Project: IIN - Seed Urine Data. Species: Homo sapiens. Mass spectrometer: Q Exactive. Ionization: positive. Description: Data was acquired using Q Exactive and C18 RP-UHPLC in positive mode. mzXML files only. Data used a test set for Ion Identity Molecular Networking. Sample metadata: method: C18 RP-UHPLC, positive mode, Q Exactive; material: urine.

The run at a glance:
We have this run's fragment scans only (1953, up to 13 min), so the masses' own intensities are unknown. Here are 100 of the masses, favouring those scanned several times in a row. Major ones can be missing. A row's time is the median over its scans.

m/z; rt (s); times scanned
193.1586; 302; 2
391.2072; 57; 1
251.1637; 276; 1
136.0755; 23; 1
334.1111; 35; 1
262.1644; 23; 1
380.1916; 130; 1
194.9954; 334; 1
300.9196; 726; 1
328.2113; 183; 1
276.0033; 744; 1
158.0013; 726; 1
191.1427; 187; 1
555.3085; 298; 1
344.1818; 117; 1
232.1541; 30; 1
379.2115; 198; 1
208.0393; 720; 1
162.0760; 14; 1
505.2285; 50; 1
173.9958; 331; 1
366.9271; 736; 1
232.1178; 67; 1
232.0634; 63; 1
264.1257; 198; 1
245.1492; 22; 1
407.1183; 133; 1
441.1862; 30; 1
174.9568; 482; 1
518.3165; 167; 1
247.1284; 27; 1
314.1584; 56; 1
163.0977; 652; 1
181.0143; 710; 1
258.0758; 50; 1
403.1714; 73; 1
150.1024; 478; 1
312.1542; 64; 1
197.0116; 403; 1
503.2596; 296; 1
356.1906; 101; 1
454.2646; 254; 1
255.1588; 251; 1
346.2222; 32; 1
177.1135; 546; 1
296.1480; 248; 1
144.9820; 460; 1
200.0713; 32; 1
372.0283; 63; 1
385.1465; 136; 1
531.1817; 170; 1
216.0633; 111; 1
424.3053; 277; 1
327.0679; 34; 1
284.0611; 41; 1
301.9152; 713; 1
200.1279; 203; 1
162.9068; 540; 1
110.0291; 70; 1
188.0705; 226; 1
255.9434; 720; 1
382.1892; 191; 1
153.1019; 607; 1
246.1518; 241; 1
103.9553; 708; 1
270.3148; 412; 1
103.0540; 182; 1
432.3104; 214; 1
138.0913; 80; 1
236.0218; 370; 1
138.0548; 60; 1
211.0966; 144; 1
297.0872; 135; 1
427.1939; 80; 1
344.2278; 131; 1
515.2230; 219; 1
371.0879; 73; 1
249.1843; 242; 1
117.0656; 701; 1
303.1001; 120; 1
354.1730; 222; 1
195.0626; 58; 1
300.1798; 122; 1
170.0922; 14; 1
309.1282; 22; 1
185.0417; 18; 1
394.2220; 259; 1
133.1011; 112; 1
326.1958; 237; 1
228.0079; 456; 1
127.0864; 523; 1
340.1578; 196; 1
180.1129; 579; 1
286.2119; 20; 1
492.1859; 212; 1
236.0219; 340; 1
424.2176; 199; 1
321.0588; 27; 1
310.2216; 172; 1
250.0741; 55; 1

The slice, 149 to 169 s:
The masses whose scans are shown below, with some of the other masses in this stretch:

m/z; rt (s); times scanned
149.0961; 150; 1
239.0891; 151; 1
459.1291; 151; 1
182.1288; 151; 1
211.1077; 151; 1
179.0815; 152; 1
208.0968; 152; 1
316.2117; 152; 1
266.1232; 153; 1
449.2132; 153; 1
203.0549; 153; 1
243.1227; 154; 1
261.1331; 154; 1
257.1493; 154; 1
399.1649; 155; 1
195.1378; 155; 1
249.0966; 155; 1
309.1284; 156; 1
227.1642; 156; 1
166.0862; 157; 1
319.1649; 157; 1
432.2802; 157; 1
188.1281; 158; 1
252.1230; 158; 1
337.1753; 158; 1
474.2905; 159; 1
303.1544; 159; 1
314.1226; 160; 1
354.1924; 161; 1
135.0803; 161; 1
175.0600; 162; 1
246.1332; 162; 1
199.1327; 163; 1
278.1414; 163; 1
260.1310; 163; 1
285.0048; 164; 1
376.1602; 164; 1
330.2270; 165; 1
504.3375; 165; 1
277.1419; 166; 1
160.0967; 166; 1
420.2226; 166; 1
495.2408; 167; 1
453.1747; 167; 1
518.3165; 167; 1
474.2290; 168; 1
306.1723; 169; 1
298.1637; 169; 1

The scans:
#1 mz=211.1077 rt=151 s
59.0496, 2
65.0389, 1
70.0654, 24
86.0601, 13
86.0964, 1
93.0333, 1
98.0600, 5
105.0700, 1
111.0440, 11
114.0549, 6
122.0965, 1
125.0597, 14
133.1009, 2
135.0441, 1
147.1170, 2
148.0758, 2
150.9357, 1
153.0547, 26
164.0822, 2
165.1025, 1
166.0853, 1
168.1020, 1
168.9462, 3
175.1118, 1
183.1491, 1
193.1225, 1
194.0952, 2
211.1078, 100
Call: Ion C10H15N2O3+, likely [M+H]+ of C10H14N2O3; structure open. Class: Carboxylic acids and derivatives.
Assigned peaks: 59.0496 = C3H7O+ loss of C7H8N2O2; 70.0654 = C4H8N+ loss of C6H7NO3; 86.0601 = C4H8NO+ loss of C6H7NO2; 86.0964 = C5H12N+ loss of C5H3NO3; 93.0333 = C6H5O+ loss of C4H10N2O2; 98.0600 = C5H8NO+ loss of C5H7NO2; 111.0440 = C6H7O2+ loss of C4H8N2O; 114.0549 = C5H8NO2+ loss of C5H7NO; 122.0965 = C8H12N+ loss of C2H3NO3; 125.0597 = C7H9O2+ loss of C3H6N2O; 135.0441 = C8H7O2+ loss of C2H8N2O; 148.0758 = C9H10NO+ loss of CH5NO2; 153.0547 = C8H9O3+ loss of C2H6N2; 166.0853 = C9H12NO2+ loss of CH3NO; 168.1020 = C9H14NO2+ loss of HNCO; 211.1078 = precursor
Chance of each structure for C10H14N2O3 [M+H]+: Cyclic-Pro-hyp, O=C1C2CC(O)CN2C(=O)C2CCCN12 (0.40); Pelopurin A, O=C1C2CCCN2C(=O)C2(O)CCCN12 (0.07); C=CCC1C(=O)N2CCCC2C(=O)N1O (0.05); O=C1C2C(O)CCN2C(=O)C2CCCN12 (in silico) (0.04); other (0.44)

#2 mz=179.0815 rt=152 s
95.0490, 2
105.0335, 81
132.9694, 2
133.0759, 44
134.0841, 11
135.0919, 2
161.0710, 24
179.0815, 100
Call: The ion is C9H11N2O2+.
Assigned peaks: 105.0335 = C7H5O+ loss of C2H6N2O; 133.0759 = C8H9N2+ loss of CH2O2; 134.0841 = C8H10N2+•; 161.0710 = C9H9N2O+ loss of H2O; 179.0815 = precursor

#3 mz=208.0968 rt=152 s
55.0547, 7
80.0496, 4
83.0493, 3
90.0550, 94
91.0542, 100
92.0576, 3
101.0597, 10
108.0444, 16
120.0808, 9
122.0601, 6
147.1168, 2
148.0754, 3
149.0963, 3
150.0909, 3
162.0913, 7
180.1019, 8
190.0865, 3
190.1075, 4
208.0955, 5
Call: Ion C11H14NO3+, likely [M+H]+ of C11H13NO3; structure open.
Assigned peaks: 55.0547 = C4H7+ loss of C7H7NO3; 90.0550 = C3H8NO2+ loss of C8H6O; 91.0542 = C7H7+ loss of C4H7NO3; 101.0597 = C5H9O2+ loss of C6H5NO; 108.0444 = C6H6NO+ loss of C5H8O2; 120.0808 = C8H10N+ loss of C3H4O3; 122.0601 = C7H8NO+ loss of C4H6O2; 162.0913 = C10H12NO+ loss of CH2O2; 180.1019 = C10H14NO2+ loss of CO; 208.0955 = precursor
Chance of each structure for C11H13NO3 [M+H]+: phenylacetylalanine, CC(NC(=O)Cc1ccccc1)C(=O)O (0.10); Phenylacetylglycine methyl ester, COC(=O)CNC(=O)Cc1ccccc1 (0.03); other (0.87)

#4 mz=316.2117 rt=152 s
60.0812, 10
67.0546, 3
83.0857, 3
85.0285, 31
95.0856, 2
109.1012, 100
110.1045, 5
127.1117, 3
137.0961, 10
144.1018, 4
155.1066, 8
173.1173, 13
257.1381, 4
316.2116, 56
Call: The ion is C16H30NO5+. Class: Fatty Acyls.
Assigned peaks: 60.0812 = C3H10N+; 85.0285 = C4H5O2+; 109.1012 = C8H13+; 137.0961 = C9H13O+ loss of C7H17NO4; 155.1066 = C9H15O2+ loss of C7H15NO3; 173.1173 = C9H17O3+ loss of C7H13NO2; 257.1381 = C13H21O5+ loss of C3H9N; 316.2116 = precursor

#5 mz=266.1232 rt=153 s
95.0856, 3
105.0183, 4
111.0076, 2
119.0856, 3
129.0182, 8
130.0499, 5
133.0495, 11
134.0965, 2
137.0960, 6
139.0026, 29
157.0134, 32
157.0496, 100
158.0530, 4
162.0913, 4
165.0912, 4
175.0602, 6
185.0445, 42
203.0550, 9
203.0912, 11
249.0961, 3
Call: Ion C10H20NO7+, likely [M+NH4]+ of C10H16O7; structure open. Class: Carboxylic acids and derivatives.
Assigned peaks: 105.0183 = C3H5O4+ loss of C7H15NO3; 129.0182 = C5H5O4+; 133.0495 = C5H9O4+ loss of C5H11NO3; 137.0960 = C9H13O+; 157.0496 = C7H9O4+; 175.0602 = C7H11O5+ loss of C3H9NO2; 185.0445 = C8H9O5+; 203.0550 = C8H11O6+; 203.0912 = C9H15O5+ loss of CH5NO2
Chance of each structure for C10H16O7 [M+NH4]+: CCOC(=O)CC(O)(CC(=O)OCC)C(=O)O (0.24); 5-ethoxy-3-ethoxycarbonyl-3-hydroxy-5-oxopentanoic acid, CCOC(=O)CC(O)(CC(=O)O)C(=O)OCC (0.18); 2-ethoxy-3-(2-ethoxy-2-oxoethyl)butanedioic acid, CCOC(=O)CC(C(=O)O)C(OCC)C(=O)O (0.04); 2-ethoxy-2-(2-ethoxy-2-oxoethyl)butanedioic acid, CCOC(=O)CC(CC(=O)O)(OCC)C(=O)O (0.03); other (0.51)

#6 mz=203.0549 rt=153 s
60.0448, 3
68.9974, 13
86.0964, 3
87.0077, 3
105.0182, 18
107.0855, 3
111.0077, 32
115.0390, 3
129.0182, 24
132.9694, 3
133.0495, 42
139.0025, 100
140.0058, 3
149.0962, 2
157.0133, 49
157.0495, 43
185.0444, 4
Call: The ion is C8H11O6+.
Assigned peaks: 68.9974 = C3HO2+ loss of C5H10O4; 105.0182 = C3H5O4+ loss of C5H6O2; 111.0077 = C5H3O3+ loss of C3H8O3; 129.0182 = C5H5O4+ loss of C3H6O2; 133.0495 = C5H9O4+ loss of C3H2O2; 157.0133 = C6H5O5+ loss of C2H6O; 157.0495 = C7H9O4+ loss of CH2O2; 185.0444 = C8H9O5+ loss of H2O

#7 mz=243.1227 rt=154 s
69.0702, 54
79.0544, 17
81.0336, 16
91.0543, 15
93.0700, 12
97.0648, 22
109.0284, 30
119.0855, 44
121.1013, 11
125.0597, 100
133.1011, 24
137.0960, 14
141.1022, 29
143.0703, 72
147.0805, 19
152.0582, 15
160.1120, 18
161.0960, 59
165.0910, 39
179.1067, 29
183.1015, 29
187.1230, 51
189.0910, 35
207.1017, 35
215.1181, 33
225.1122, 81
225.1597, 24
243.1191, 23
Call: The ion is C12H19O5+.
Assigned peaks: 69.0702 = C5H9+ loss of C7H10O5; 79.0544 = C6H7+ loss of C6H12O5; 81.0336 = C5H5O+ loss of C7H14O4; 91.0543 = C7H7+ loss of C5H12O5; 93.0700 = C7H9+ loss of C5H10O5; 97.0648 = C6H9O+ loss of C6H10O4; 109.0284 = C6H5O2+ loss of C6H14O3; 119.0855 = C9H11+ loss of C3H8O5; 121.1013 = C9H13+ loss of C3H6O5; 125.0597 = C7H9O2+ loss of C5H10O3; 133.1011 = C10H13+ loss of C2H6O5; 137.0960 = C9H13O+ loss of C3H6O4; 143.0703 = C7H11O3+ loss of C5H8O2; 147.0805 = C10H11O+; 161.0960 = C11H13O+; 165.0910 = C10H13O2+ loss of C2H6O3; 179.1067 = C11H15O2+ loss of CH2O2 + H2O; 183.1015 = C10H15O3+ loss of C2H4O2; 189.0910 = C12H13O2+ loss of 3 H2O; 207.1017 = C12H15O3+ loss of 2 H2O; 225.1122 = C12H17O4+ loss of H2O

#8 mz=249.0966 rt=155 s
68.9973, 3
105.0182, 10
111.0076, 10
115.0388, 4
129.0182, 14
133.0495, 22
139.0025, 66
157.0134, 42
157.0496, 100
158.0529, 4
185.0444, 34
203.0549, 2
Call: Appears at about the same time as scan 5, and together they fit one molecule, C10H16O7, as [M+NH4]+ there and [M+H]+ here. So this ion is probably C10H17O7+.
Assigned peaks: 105.0182 = C3H5O4+ loss of C7H12O3; 111.0076 = C5H3O3+; 115.0388 = C5H7O3+ loss of C5H10O4; 129.0182 = C5H5O4+ loss of C5H12O3; 133.0495 = C5H9O4+ loss of C5H8O3; 157.0496 = C7H9O4+ loss of C3H8O3; 185.0444 = C8H9O5+

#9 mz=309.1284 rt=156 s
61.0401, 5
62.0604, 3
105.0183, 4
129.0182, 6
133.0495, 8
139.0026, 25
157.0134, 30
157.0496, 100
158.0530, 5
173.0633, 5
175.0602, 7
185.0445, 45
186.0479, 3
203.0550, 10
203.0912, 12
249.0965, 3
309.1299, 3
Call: Fragments with one fitting formula: 157.0496 C7H9O4+. No confident formula. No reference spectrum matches.

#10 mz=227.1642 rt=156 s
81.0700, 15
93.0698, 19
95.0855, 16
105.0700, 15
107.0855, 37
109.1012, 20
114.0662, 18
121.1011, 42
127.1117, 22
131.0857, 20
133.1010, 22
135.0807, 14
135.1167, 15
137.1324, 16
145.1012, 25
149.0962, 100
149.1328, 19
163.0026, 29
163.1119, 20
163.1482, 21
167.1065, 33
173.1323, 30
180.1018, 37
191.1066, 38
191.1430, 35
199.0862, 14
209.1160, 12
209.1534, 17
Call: Ion C13H23O3+, likely [M+H]+ of C13H22O3; structure open.
Assigned peaks: 81.0700 = C6H9+ loss of C7H14O3; 93.0698 = C7H9+ loss of C6H14O3; 95.0855 = C7H11+ loss of C6H12O3; 105.0700 = C8H9+; 107.0855 = C8H11+ loss of C5H12O3; 109.1012 = C8H13+ loss of C5H10O3; 121.1011 = C9H13+ loss of C4H10O3; 127.1117 = C8H15O+ loss of C5H8O2; 131.0857 = C10H11+; 133.1010 = C10H13+; 135.1167 = C10H15+ loss of C3H8O3; 137.1324 = C10H17+ loss of C3H6O3; 145.1012 = C11H13+; 149.0962 = C10H13O+; 149.1328 = C11H17+ loss of C2H6O3; 163.1119 = C11H15O+; 163.1482 = C12H19+ loss of CH2O2 + H2O; 167.1065 = C10H15O2+ loss of C3H8O; 173.1323 = C13H17+ loss of 3 H2O; 191.1430 = C13H19O+ loss of 2 H2O; 209.1534 = C13H21O2+ loss of H2O

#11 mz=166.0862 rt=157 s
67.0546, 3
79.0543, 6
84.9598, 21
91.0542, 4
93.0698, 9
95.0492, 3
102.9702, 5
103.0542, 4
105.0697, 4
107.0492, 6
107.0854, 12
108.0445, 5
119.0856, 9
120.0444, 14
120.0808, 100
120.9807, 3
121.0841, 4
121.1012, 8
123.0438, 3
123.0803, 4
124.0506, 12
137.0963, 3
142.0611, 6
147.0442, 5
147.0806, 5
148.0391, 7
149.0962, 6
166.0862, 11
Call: Ion C9H12NO2+, likely [M+H]+ of C9H11NO2; structure open.
Assigned peaks: 79.0543 = C6H7+ loss of C3H5NO2; 91.0542 = C7H7+ loss of C2H5NO2; 93.0698 = C7H9+ loss of C2H3NO2; 107.0492 = C7H7O+ loss of C2H5NO; 107.0854 = C8H11+ loss of CHNO2; 108.0445 = C6H6NO+ loss of C3H6O; 120.0444 = C7H6NO+ loss of C2H6O; 120.0808 = C8H10N+ loss of CH2O2; 123.0803 = C8H11O+ loss of HNCO; 166.0862 = precursor
Chance of each structure for C9H11NO2 [M+H]+: Phenylalanine, NC(Cc1ccccc1)C(=O)O (0.21); other (0.79)

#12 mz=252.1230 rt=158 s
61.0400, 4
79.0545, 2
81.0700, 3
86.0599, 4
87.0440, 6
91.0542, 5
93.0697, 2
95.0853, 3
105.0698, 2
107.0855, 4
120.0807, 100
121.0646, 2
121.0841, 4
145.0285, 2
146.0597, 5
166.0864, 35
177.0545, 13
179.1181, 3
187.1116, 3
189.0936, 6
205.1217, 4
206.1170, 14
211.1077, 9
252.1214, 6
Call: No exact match. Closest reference: 3-hydroxypentanoyl phenylalanine, CCC(O)CC(=O)NC(Cc1ccccc1)C(=O)O ([M+H]+ 266.1387), shifted by -14.0157 (-CH2). Likely C13H17NO4, observed as [M+H]+. The scaffold is a hypothesis.
Assigned peaks: 87.0440 = C4H7O2+ loss of C9H11NO2; 120.0807 = C8H10N+ loss of C5H8O4; 121.0646 = C8H9O+ loss of C5H9NO3; 146.0597 = C9H8NO+ loss of C4H10O3; 166.0864 = C9H12NO2+ loss of C4H6O2; 206.1170 = C12H16NO2+ loss of CH2O2; 252.1214 = precursor

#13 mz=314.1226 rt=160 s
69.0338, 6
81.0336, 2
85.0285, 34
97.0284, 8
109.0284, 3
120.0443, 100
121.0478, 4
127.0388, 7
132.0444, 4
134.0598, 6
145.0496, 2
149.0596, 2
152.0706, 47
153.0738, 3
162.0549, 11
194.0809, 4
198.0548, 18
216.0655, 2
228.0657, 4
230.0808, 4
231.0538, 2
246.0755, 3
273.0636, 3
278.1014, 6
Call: Ion C14H20NO7+, likely [M+H]+ of C14H19NO7; structure open. Class: Benzene and substituted derivatives.
Assigned peaks: 69.0338 = C4H5O+; 85.0285 = C4H5O2+; 97.0284 = C5H5O2+; 120.0443 = C7H6NO+ loss of C7H14O6; 127.0388 = C6H7O3+ loss of C8H13NO4; 134.0598 = C8H8NO+ loss of C6H12O6; 152.0706 = C8H10NO2+ loss of C6H10O5; 162.0549 = C9H8NO2+ loss of C5H12O5; 194.0809 = C10H12NO3+ loss of C4H8O4; 198.0548 = C12H8NO2+; 230.0808 = C13H12NO3+; 278.1014 = C14H16NO5+ loss of 2 H2O
Chance of each structure for C14H19NO7 [M+H]+: COC(=O)c1ccccc1NC1OC(CO)C(O)C(O)C1O (in silico) (0.13); other (0.87)

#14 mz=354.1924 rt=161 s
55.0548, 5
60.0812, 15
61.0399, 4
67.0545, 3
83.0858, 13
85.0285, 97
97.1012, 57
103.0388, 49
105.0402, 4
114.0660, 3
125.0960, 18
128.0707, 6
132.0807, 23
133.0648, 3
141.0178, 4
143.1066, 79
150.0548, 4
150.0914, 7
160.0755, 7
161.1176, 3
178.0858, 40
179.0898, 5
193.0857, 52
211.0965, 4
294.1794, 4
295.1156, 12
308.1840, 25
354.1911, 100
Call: Ion formula probably C18H28NO6+.
Assigned peaks: 55.0548 = C4H7+; 60.0812 = C3H10N+; 83.0858 = C6H11+; 85.0285 = C4H5O2+; 97.1012 = C7H13+; 103.0388 = C4H7O3+; 125.0960 = C8H13O+; 128.0707 = C6H10NO2+; 132.0807 = C9H10N+; 143.1066 = C8H15O2+; 150.0548 = C8H8NO2+; 150.0914 = C9H12NO+; 160.0755 = C10H10NO+ loss of C8H18O5; 178.0858 = C10H12NO2+ loss of C8H16O4; 193.0857 = C11H13O3+ loss of C7H15NO3; 354.1911 = precursor

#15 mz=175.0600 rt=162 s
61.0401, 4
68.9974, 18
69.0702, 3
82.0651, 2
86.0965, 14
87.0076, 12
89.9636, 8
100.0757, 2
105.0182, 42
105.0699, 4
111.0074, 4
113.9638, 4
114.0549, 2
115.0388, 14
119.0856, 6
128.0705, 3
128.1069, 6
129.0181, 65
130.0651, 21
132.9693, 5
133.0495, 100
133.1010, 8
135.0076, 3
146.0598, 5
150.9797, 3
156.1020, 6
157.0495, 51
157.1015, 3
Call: Neutral losses: H2O to 157.0495, C2H2O to 133.0495, C2H6O to 129.0181, C2H4O2 to 115.0388. Fragments with one fitting formula: 115.0388 C5H7O3+, 105.0182 C3H5O4+, 87.0076 C3H3O3+. No confident formula. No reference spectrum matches.

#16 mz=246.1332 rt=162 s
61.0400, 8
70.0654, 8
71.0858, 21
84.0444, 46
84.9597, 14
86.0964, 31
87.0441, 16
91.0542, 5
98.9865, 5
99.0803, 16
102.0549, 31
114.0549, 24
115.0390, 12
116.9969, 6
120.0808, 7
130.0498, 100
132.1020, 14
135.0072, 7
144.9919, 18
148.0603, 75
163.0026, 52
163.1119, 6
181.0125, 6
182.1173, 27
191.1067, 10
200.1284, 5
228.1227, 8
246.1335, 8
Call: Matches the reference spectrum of Glu-C6:0. Formula C11H19NO5, ion [M+H]+, structure O=C(CCCCC)NC(CCC(=O)O)C(=O)O.
Assigned peaks: 71.0858 = C5H11+ from *CCCCC; 84.0444 = C4H6NO+ loss of C7H14O4; 86.0964 = C5H12N+ loss of C6H8O5; 87.0441 = C4H7O2+ loss of C7H13NO3; 91.0542 = C7H7+; 99.0803 = C6H11O+ from *C(=O)CCCCC; 102.0549 = C4H8NO2+ loss of C7H12O3; 114.0549 = C5H8NO2+ loss of C6H12O3; 115.0390 = C5H7O3+ loss of C6H13NO2; 130.0498 = C5H8NO3+ loss of C6H12O2; 132.1020 = C6H14NO2+ loss of C5H6O3; 148.0603 = C5H10NO4+ from *NC(CCC(=O)O)C(=O)O; 182.1173 = C10H16NO2+ loss of CH2O2 + H2O; 200.1284 = C10H18NO3+ loss of CH2O2; 228.1227 = C11H18NO4+ loss of H2O; 246.1335 = precursor

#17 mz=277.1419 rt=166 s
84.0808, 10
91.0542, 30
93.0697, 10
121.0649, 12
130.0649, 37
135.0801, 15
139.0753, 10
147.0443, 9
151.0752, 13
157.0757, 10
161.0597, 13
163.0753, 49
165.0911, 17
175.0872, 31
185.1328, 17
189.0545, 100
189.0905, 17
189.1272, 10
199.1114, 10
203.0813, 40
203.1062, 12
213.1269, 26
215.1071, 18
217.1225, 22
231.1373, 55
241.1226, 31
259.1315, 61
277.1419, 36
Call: Neutral losses: H2O to 259.1315, CH2O2 to 231.1373, CH2O2 + H2O to 213.1269. Fragments with one fitting formula: 157.0757 C10H9N2+, 130.0649 C9H8N+, 121.0649 C8H9O+, 93.0697 C7H9+, 91.0542 C7H7+, 84.0808 C5H10N+. Often a marker: 130.0649 (indole methylene), 91.0542 (benzyl or tropylium); isomers are possible. No confident formula. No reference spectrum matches.

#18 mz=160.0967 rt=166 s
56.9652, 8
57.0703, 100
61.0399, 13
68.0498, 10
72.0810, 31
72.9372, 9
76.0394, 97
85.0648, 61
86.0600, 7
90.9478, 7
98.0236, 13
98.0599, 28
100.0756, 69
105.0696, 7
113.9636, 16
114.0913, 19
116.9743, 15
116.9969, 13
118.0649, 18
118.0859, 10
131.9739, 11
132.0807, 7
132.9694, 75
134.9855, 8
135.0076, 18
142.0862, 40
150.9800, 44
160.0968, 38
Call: Ion C7H14NO3+, likely [M+H]+ of C7H13NO3; structure open.
Assigned peaks: 57.0703 = C4H9+ loss of C3H5NO3; 68.0498 = C4H6N+ loss of C3H8O3; 72.0810 = C4H10N+ loss of C3H4O3; 76.0394 = C2H6NO2+ loss of C5H8O; 85.0648 = C5H9O+ loss of C2H5NO2; 86.0600 = C4H8NO+ loss of C3H6O2; 98.0236 = C4H4NO2+; 98.0599 = C5H8NO+ loss of C2H6O2; 100.0756 = C5H10NO+ loss of C2H4O2; 114.0913 = C6H12NO+ loss of CH2O2; 118.0859 = C5H12NO2+ loss of C2H2O; 142.0862 = C7H12NO2+ loss of H2O; 160.0968 = precursor
Chance of each structure for C7H13NO3 [M+H]+: Gly-C5:0, CCCCC(=O)NCC(=O)O (0.07); Isovalerylglycine, CC(C)CC(=O)NCC(=O)O (0.04); 2-methylbutyrylglycine, CCC(C)C(=O)NCC(=O)O (0.03); other (0.86)

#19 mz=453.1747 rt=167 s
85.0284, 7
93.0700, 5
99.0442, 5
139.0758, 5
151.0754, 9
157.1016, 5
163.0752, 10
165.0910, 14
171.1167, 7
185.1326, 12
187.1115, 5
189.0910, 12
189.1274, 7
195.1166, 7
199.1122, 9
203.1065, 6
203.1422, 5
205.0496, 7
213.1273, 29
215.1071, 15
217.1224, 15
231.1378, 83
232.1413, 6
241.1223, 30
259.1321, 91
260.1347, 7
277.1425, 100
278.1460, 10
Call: Ion C22H29O10+, likely [M+H]+ of C22H28O10; structure open.
Assigned peaks: 85.0284 = C4H5O2+; 93.0700 = C7H9+; 99.0442 = C5H7O2+; 139.0758 = C8H11O2+; 151.0754 = C9H11O2+; 157.1016 = C12H13+; 163.0752 = C10H11O2+; 165.0910 = C10H13O2+; 171.1167 = C13H15+; 185.1326 = C14H17+; 187.1115 = C13H15O+; 189.0910 = C12H13O2+; 189.1274 = C13H17O+; 195.1166 = C15H15+; 199.1122 = C14H15O+; 203.1065 = C13H15O2+; 203.1422 = C14H19O+; 205.0496 = C11H9O4+; 213.1273 = C15H17O+; 215.1071 = C14H15O2+; 217.1224 = C14H17O2+; 231.1378 = C15H19O2+; 241.1223 = C16H17O2+; 259.1321 = C16H19O3+ loss of C6H10O7; 277.1425 = C16H21O4+ loss of C6H8O6

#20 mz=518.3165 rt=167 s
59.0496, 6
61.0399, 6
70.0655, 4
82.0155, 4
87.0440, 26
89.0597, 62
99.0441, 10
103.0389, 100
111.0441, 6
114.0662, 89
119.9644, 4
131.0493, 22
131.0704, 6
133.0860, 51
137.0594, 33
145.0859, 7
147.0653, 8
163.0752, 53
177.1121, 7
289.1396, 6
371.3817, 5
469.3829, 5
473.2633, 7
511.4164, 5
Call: Ion formula probably C22H48NO12+.
Assigned peaks: 59.0496 = C3H7O+; 70.0655 = C4H8N+; 87.0440 = C4H7O2+; 89.0597 = C4H9O2+; 99.0441 = C5H7O2+; 103.0389 = C4H7O3+; 111.0441 = C6H7O2+; 131.0493 = C9H7O+; 131.0704 = C6H11O3+; 133.0860 = C6H13O3+; 137.0594 = C8H9O2+; 145.0859 = C7H13O3+; 147.0653 = C6H11O4+; 163.0752 = C10H11O2+; 177.1121 = C8H17O4+

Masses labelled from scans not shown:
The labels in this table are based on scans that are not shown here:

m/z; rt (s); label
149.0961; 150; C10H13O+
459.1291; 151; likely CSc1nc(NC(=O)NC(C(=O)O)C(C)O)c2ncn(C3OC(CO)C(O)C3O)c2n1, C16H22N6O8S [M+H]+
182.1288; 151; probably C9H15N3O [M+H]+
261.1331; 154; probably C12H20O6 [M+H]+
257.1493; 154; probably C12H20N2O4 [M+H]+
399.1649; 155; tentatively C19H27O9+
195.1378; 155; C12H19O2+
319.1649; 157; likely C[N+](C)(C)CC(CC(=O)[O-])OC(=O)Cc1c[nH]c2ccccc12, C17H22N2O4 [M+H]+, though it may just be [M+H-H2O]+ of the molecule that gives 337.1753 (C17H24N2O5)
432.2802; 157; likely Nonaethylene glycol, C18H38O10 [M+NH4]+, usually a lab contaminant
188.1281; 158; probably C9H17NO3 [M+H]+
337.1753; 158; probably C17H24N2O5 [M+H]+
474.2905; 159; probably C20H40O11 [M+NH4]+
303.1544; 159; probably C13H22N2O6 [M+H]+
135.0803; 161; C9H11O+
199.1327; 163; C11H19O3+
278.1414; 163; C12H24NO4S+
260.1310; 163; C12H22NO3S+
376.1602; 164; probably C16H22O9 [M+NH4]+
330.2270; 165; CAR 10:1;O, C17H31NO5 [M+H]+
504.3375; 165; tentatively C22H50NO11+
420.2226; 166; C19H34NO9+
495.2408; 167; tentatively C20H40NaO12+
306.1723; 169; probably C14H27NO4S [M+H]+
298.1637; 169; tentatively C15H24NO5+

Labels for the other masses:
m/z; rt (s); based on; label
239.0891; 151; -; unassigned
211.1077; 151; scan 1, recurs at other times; probably C10H14N2O3 [M+H]+ (perhaps background, or a peak's tail)
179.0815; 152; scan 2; C9H11N2O2+
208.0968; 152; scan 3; probably C11H13NO3 [M+H]+
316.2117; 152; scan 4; C16H30NO5+
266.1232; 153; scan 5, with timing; probably [M+NH4]+ of the molecule that gives 249.0966 (C10H16O7)
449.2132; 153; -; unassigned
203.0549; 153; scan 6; C8H11O6+
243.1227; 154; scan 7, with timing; probably [M+H-H2O]+ of the molecule that gives 261.1331 (C12H20O6)
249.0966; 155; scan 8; probably C10H16O7 [M+H]+
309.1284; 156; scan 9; unassigned
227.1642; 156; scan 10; probably C13H22O3 [M+H]+
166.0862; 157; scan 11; probably C9H11NO2 [M+H]+
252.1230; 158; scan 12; probably C13H17NO4 [M+H]+
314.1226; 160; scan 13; probably C14H19NO7 [M+H]+
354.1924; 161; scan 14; tentatively C18H28NO6+
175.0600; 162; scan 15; unassigned
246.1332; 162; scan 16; putatively Glu-C6:0, C11H19NO5 [M+H]+
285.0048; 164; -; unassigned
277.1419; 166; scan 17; unassigned
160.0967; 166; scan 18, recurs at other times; probably C7H13NO3 [M+H]+ (perhaps background, or a peak's tail)
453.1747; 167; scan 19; probably C22H28O10 [M+H]+
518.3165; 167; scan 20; tentatively C22H48NO12+
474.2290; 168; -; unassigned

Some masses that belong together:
- At 154 s, 2 masses probably come from one molecule, C12H20O6: 261.1331 [M+H]+ and 243.1227 [M+H-H2O]+.
- At 155 s, 2 masses probably come from one molecule, C10H16O7: 249.0966 [M+H]+ and 266.1232 [M+NH4]+.